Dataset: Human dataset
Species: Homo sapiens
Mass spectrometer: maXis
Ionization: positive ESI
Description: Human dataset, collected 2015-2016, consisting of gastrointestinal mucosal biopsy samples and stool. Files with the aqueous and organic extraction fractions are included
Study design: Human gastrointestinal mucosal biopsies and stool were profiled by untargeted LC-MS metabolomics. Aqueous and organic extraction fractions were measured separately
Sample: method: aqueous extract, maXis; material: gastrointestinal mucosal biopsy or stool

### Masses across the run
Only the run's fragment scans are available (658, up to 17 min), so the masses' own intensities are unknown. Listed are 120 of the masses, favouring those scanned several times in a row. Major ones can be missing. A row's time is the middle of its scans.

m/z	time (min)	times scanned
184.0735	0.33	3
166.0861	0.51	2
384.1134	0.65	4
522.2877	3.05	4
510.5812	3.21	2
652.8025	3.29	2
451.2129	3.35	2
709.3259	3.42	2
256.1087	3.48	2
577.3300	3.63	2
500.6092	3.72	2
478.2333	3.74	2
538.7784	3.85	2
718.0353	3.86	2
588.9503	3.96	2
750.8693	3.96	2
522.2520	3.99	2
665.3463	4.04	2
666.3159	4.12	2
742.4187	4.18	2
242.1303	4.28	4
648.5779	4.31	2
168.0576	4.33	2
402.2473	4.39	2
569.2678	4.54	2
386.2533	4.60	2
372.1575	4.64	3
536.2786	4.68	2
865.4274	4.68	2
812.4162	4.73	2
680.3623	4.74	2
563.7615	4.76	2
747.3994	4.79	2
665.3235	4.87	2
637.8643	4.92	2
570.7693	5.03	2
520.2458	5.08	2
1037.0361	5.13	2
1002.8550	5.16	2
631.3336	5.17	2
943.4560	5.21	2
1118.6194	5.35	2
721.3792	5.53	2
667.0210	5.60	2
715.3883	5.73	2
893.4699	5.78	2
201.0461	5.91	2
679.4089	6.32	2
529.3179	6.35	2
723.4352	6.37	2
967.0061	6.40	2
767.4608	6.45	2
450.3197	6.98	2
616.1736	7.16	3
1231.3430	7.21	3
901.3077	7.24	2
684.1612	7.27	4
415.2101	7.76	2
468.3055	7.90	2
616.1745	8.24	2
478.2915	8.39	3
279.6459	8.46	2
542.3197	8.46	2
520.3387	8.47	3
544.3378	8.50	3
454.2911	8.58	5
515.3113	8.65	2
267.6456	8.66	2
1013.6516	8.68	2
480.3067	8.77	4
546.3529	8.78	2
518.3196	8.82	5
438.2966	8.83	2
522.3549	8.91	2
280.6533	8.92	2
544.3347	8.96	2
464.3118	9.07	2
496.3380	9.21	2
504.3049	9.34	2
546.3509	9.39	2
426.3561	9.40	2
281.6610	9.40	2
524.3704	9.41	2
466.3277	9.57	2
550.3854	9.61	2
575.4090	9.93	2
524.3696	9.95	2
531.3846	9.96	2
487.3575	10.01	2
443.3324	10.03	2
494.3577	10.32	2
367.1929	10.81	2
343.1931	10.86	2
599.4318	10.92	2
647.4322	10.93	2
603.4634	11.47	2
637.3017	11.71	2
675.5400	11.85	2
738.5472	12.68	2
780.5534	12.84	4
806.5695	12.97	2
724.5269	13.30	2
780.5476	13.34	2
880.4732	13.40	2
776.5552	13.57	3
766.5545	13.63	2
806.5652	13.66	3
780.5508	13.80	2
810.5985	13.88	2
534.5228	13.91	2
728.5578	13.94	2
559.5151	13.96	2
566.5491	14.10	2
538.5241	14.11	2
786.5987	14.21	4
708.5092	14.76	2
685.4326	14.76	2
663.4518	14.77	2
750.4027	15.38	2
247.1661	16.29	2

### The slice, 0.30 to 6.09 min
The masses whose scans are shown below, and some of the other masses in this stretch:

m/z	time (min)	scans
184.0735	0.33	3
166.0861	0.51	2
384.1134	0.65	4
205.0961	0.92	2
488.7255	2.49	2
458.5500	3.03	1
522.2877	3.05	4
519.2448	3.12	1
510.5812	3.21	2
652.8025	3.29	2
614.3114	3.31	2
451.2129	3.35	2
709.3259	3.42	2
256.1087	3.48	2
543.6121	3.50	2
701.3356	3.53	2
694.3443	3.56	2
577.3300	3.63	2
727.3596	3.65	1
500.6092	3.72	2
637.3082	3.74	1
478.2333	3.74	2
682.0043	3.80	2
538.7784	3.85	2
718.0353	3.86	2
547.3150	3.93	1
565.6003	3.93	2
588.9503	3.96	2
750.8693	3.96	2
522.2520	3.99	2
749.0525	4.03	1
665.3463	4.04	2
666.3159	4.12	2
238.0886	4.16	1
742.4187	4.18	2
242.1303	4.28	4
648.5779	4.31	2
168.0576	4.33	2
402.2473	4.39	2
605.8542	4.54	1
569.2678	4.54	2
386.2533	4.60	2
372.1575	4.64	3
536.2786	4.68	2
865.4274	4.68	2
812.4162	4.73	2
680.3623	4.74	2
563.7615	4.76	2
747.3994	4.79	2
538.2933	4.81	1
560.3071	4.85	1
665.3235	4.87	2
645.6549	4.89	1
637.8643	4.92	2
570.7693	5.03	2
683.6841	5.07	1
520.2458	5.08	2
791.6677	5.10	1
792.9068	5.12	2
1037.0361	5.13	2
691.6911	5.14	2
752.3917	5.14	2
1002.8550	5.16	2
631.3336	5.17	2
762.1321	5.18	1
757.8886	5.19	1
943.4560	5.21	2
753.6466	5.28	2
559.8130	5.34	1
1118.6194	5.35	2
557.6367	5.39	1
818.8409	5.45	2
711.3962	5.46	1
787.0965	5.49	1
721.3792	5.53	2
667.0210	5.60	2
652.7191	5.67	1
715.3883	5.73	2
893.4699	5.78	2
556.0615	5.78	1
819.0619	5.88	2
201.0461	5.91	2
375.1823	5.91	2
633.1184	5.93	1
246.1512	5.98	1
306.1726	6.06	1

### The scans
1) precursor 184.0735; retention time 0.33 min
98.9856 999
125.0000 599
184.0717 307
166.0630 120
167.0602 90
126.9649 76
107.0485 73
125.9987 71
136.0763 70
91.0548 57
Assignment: Ion formula C5H15NO4P+; adduct and structure open. This scan alone may not settle the call. Estimated probability 0.97.
Fragment ions:
166.0630 C5H13NO3P+ (loss of H2O)
125.0000 C2H6O4P+ (loss of C3H9N)
98.9856 H4O4P+ (loss of C5H11N)

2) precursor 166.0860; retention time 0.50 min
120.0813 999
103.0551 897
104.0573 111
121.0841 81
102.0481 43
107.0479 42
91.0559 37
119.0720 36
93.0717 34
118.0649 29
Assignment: Neutral formula C9H11NO2 ([M+H]+); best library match Phenylalanine, SMILES C(=O)(O)C(N)Cc1ccccc1. (Organic acids and derivatives / Carboxylic acids and derivatives).
Fragment ions:
120.0813 C8H10N+ phenylalanine immonium
118.0649 C8H8N+ (loss of CH4O2)
103.0551 C8H7+ (loss of CH5NO2)
91.0559 C7H7+ benzyl/tropylium

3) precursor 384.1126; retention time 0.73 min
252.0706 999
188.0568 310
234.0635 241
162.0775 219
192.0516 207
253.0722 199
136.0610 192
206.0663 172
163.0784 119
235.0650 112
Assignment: Tentative: S-N6-succinyladenosine (C14H17N5O8, [M+H]+), n1cnc2c(ncn2C2OC(CO)C(O)C2O)c1NC(CC(=O)O)C(=O)O, or a close isomer. Belongs to Nucleosides, nucleotides, and analogues > Purine nucleosides.
Fragment ions:
206.0663 C7H12NO6+
136.0610 C4H10NO4+

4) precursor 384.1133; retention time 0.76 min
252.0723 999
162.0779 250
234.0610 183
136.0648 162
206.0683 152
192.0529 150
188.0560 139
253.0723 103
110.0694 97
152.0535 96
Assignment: Likely S-N6-succinyladenosine, O=C(O)CC(Nc1ncnc2c1ncn2C1OC(CO)C(O)C1O)C(=O)O (C14H17N5O8, [M+H]+). Estimated probability 0.82.
Fragment ions:
234.0610 C8H12NO7+
192.0529 C7H6N5O2+
188.0560 C7H10NO5+
136.0648 C7H8N2O+•
Structure candidates for C14H17N5O8 [M+H]+, most likely first:
S-N6-succinyladenosine, O=C(O)CC(Nc1ncnc2c1ncn2C1OC(CO)C(O)C1O)C(=O)O 0.82
not listed 0.18

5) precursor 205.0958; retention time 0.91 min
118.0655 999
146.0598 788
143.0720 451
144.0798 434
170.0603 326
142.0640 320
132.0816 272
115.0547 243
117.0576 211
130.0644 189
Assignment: Putatively Tryptophan (C11H12N2O2, [M+H]+): NC(Cc1c[nH]c2ccccc12)C(=O)O. (Organoheterocyclic compounds > Indoles and derivatives).
Fragment ions:
170.0603 C11H8NO+ (loss of H2O + NH3)
146.0598 C9H8NO+ (loss of C2H5NO)
132.0816 C9H10N+ (*Cc1c[nH]c2ccccc12)
118.0655 C8H8N+ (*c1c[nH]c2ccccc12)
117.0576 C8H7N+•
115.0547 C9H7+ (loss of C2H6N2O2)

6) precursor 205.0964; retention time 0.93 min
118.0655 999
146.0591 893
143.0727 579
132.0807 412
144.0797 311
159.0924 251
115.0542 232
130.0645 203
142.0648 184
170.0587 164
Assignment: Ion formula C11H13N2O2+; adduct and structure open. This scan alone may not settle the call. Estimated probability 0.92.
Fragment ions:
159.0924 C10H11N2+ (loss of CH2O2)
143.0727 C10H9N+•
142.0648 C10H8N+ (loss of CH5NO2)
132.0807 C9H10N+ (loss of C2H3NO2)
118.0655 C8H8N+ (loss of C3H5NO2)
115.0542 C9H7+ (loss of C2H6N2O2)
Structure candidates for C11H12N2O2 [M+H]+, most likely first:
Tryptophan, NC(Cc1c[nH]c2ccccc12)C(=O)O 0.31
not listed 0.69

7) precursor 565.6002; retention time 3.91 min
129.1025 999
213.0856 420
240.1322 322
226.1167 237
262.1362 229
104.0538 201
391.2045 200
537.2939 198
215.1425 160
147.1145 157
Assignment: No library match. Formula: undetermined.

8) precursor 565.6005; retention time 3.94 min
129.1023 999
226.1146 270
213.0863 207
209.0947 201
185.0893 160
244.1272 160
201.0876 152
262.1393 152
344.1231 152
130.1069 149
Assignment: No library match. Formula: undetermined.

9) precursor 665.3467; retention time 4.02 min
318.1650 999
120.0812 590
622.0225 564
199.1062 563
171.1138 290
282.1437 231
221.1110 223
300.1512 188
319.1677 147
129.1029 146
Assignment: Ion C31H49N6O10+, likely [M+H]+ of C31H48N6O10; structure open. This scan alone may not settle the call. Estimated probability 0.85.
Fragment ions:
318.1650 C8H24N5O8+
199.1062 C4H15N4O5+
171.1138 C8H15N2O2+
129.1029 C6H13N2O+
120.0812 C8H10N+

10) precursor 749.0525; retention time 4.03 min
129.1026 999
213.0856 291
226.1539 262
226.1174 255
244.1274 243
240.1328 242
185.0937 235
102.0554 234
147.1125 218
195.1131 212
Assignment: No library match. Formula: undetermined. Fragments with one fitting formula: 147.1125 C6H15N2O2+, 102.0554 C4H8NO2+.

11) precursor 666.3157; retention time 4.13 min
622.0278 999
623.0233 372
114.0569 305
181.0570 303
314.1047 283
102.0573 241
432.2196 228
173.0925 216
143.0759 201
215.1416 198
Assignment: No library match. Formula: undetermined.

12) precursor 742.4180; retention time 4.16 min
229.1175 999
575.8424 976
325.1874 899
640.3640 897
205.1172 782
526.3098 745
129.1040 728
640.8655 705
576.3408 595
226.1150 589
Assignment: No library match. Formula: undetermined. Fragments with one fitting formula: 129.1040 C6H13N2O+.

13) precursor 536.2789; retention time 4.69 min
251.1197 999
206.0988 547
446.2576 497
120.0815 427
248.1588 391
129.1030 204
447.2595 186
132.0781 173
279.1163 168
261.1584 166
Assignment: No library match. Formula: undetermined. Fragments with one fitting formula: 120.0815 C8H10N+.

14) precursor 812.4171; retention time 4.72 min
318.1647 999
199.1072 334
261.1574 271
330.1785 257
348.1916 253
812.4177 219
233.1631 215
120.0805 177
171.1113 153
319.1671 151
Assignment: Best ion formula, uncertain: C40H58N7O11+. Estimated probability 0.69.
Fragment ions:
812.4177 C40H58N7O11+ precursor
318.1647 C8H24N5O8+
261.1574 C10H21N4O4+
233.1631 C9H21N4O3+
120.0805 C8H10N+
Structure candidates for C40H57N7O11 [M+H]+, most likely first:
CC(C)CC(NC(=O)C(N)Cc1ccccc1)C(=O)NC(CO)C(=O)NC(Cc1ccccc1)C(=O)N1CCCC1C(=O)NC(C(=O)NC(C(=O)O)C(C)O)C(C)O (in silico) 0.13
not listed 0.87

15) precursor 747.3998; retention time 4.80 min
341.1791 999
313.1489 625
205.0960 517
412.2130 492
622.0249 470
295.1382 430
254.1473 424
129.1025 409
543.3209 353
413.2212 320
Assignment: Ion C35H55N8O10+, likely [M+H]+ of C35H54N8O10; structure open. This scan alone may not settle the call. Estimated probability 0.89.
Fragment ions:
254.1473 C7H20N5O5+
129.1025 C6H13N2O+

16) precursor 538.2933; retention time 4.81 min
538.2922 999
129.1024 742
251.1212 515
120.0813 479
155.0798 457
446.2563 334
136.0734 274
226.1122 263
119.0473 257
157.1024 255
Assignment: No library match. Formula: undetermined. Fragments with one fitting formula: 157.1024 C12H13+, 120.0813 C8H10N+.

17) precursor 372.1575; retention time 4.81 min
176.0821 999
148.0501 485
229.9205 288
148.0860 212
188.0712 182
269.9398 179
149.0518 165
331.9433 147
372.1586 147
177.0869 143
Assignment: [M+H]+ of C19H22ClN5O; best candidate, uncertain: Trazodone, O=c1n(CCCN2CCN(c3cccc(Cl)c3)CC2)nc2ccccn12. Estimated probability 0.64. Class: Diazinanes.
Fragment ions:
372.1586 C19H23ClN5O+ precursor
188.0712 C6H11ClN5+
176.0821 C9H10N3O+
148.0501 C7H6N3O+
Structure candidates for C19H22ClN5O [M+H]+, most likely first:
Trazodone, O=c1n(CCCN2CCN(c3cccc(Cl)c3)CC2)nc2ccccn12 0.64
O=c1n(CCCN2CCN(c3ccc(Cl)cc3)CC2)nc2ccccn12 0.07
not listed 0.29

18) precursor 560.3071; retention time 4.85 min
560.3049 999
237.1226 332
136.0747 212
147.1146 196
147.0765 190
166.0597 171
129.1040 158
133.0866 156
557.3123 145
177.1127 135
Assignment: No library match. Formula: undetermined. Fragments with one fitting formula: 147.0765 C5H11N2O3+, 129.1040 C6H13N2O+.

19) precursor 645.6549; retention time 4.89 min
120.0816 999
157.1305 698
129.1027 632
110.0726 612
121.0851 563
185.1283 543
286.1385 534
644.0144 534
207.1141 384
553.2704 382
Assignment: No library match. Formula: undetermined. Fragments with one fitting formula: 120.0816 C8H10N+.

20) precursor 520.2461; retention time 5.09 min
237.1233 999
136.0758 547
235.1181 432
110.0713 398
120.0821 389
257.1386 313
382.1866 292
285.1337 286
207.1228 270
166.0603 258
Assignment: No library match. Formula: undetermined. Fragments with one fitting formula: 120.0821 C8H10N+.

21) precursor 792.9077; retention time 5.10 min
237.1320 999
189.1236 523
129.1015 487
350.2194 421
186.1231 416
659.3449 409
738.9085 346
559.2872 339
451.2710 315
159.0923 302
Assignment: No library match. Formula: undetermined. Fragments with one fitting formula: 159.0923 C10H11N2+.

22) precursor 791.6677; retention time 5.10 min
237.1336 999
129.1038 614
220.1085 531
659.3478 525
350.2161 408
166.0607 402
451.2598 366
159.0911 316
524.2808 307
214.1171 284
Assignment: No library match. Formula: undetermined. Fragments with one fitting formula: 129.1038 C6H13N2O+.

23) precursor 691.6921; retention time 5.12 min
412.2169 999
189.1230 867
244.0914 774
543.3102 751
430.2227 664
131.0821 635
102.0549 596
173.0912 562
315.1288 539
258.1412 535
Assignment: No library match. Formula: undetermined. Fragments with one fitting formula: 102.0549 C4H8NO2+.

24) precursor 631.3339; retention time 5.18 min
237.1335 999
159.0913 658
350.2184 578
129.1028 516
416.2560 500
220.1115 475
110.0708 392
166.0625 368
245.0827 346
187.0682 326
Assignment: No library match. Formula: undetermined.

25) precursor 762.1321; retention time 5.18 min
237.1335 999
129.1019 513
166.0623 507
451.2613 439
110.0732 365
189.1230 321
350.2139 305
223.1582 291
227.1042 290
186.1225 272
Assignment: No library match. Formula: undetermined.

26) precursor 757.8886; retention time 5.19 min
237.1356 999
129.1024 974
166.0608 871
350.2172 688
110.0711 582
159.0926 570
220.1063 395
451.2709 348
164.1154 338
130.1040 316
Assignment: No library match. Formula: undetermined.

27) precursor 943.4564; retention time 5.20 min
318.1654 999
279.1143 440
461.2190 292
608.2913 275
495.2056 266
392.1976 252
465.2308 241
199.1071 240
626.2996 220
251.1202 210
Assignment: Best ion formula, uncertain: C45H67N8O12S+. Estimated probability 0.62.

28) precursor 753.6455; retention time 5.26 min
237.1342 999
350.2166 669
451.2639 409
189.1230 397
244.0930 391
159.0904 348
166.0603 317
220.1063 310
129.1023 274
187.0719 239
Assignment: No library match. Formula: undetermined.

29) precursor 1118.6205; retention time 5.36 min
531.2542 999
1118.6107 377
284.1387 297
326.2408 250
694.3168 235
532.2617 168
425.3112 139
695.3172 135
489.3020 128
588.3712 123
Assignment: Best ion formula, uncertain: C56H84N11O13+. Estimated probability 0.53.
Structure candidates for C56H83N11O13 [M+H]+, most likely first:
CC(C)CC(N)C(=O)NC(CC(C)C)C(=O)NC(C(=O)NC(C(=O)NC(Cc1ccc(O)cc1)C(=O)N1CCCC1C(=O)NC(Cc1c[nH]c2ccccc12)C(=O)NC(C(=O)NC(CCC(N)=O)C(=O)O)C(C)O)C(C)C)C(C)C (in silico) 0.13
not listed 0.87

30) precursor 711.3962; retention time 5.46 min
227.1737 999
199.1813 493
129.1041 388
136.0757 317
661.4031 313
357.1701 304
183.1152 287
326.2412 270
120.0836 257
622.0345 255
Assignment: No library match. Formula: undetermined. Fragments with one fitting formula: 129.1041 C6H13N2O+.

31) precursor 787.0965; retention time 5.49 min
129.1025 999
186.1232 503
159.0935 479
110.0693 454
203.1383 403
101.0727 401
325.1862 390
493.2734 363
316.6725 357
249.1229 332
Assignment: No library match. Formula: undetermined. Fragments with one fitting formula: 101.0727 C4H9N2O+.

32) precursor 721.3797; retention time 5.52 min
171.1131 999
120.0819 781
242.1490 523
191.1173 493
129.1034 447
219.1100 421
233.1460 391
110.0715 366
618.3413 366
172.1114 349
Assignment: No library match. Formula: undetermined. Fragments with one fitting formula: 120.0819 C8H10N+.

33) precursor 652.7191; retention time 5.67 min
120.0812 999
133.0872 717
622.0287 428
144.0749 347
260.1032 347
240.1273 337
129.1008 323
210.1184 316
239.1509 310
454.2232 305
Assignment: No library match. Formula: undetermined. Fragments with one fitting formula: 133.0872 C6H13O3+, 120.0812 C8H10N+.

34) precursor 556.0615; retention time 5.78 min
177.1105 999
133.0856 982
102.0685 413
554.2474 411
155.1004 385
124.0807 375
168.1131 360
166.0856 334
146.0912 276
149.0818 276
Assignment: Best ion formula, uncertain: C22H18Cl2F6N3O3+. Estimated probability 0.84.
Fragment ions:
168.1131 C8H14N3O+
166.0856 C7H11F3N+
155.1004 C5H13F2N2O+

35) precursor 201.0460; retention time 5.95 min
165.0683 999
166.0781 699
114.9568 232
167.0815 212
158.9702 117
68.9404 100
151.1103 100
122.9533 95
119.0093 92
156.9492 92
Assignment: Best ion formula, uncertain: C13H10Cl+.

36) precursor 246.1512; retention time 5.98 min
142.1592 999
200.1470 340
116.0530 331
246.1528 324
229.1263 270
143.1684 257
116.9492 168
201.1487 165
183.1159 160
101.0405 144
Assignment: Best ion formula, uncertain: C12H24NO2S+. Estimated probability 0.54.
Fragment ions:
246.1528 C12H24NO2S+ precursor
229.1263 C12H21O2S+ (loss of NH3)
200.1470 C11H22NS+ (loss of CH2O2)
142.1592 C9H20N+
116.0530 C5H10NS+

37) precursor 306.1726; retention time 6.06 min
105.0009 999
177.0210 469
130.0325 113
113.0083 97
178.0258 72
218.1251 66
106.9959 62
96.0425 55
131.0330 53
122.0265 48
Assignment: Best ion formula, uncertain: C14H28NO4S+. Estimated probability 0.74.
Fragment ions:
130.0325 C5H8NOS+
122.0265 C3H8NO2S+
105.0009 C3H5O2S+

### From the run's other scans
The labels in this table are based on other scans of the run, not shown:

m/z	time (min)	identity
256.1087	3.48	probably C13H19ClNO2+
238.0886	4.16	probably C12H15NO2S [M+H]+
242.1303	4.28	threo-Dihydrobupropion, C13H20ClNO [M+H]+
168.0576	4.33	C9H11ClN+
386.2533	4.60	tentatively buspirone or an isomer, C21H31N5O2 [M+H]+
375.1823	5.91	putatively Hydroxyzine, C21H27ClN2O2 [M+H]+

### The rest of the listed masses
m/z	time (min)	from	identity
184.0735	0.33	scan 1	probably C5H15NO4P+
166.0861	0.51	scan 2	putatively Phenylalanine, C9H11NO2 [M+H]+
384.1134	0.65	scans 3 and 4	likely S-N6-succinyladenosine, C14H17N5O8 [M+H]+
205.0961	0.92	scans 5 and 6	putatively Tryptophan, C11H12N2O2 [M+H]+
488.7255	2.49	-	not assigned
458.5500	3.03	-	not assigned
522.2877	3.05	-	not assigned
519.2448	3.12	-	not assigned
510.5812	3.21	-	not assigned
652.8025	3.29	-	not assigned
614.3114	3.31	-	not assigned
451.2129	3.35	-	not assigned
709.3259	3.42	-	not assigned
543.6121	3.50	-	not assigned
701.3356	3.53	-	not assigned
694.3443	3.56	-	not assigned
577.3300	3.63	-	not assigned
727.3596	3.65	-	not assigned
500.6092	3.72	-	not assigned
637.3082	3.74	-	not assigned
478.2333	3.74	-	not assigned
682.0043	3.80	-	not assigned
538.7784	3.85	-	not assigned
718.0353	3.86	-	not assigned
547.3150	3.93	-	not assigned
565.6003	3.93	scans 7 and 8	not assigned
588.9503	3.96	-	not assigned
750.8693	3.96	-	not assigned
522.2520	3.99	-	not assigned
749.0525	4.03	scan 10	not assigned
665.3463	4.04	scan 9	probably C31H48N6O10 [M+H]+
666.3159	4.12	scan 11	not assigned
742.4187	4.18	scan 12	not assigned
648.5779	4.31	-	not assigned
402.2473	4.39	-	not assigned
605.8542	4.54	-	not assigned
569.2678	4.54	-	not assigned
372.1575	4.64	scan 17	tentatively Trazodone, C19H22ClN5O [M+H]+
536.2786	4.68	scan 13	not assigned
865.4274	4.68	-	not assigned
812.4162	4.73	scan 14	tentatively C40H58N7O11+
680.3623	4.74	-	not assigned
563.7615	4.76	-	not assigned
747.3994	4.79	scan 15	probably C35H54N8O10 [M+H]+
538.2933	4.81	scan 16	not assigned
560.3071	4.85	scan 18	not assigned
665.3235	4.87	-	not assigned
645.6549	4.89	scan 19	not assigned
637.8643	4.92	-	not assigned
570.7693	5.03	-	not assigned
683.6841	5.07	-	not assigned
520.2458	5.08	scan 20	not assigned
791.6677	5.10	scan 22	not assigned
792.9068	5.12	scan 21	not assigned
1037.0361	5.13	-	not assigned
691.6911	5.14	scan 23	not assigned
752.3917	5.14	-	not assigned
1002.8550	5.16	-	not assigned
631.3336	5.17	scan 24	not assigned
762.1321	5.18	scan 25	not assigned
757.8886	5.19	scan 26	not assigned
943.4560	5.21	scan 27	tentatively C45H67N8O12S+
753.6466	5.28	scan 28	not assigned
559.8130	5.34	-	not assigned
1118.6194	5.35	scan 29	tentatively C56H84N11O13+
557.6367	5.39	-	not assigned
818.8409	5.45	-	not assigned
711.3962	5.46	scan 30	not assigned
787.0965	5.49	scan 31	not assigned
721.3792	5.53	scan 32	not assigned
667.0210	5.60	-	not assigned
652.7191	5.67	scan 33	not assigned
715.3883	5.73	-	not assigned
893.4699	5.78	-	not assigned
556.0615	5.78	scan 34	tentatively C22H18Cl2F6N3O3+
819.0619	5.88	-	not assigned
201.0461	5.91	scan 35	tentatively C13H10Cl+
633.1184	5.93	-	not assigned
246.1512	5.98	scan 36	tentatively C12H24NO2S+
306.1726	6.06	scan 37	tentatively C14H28NO4S+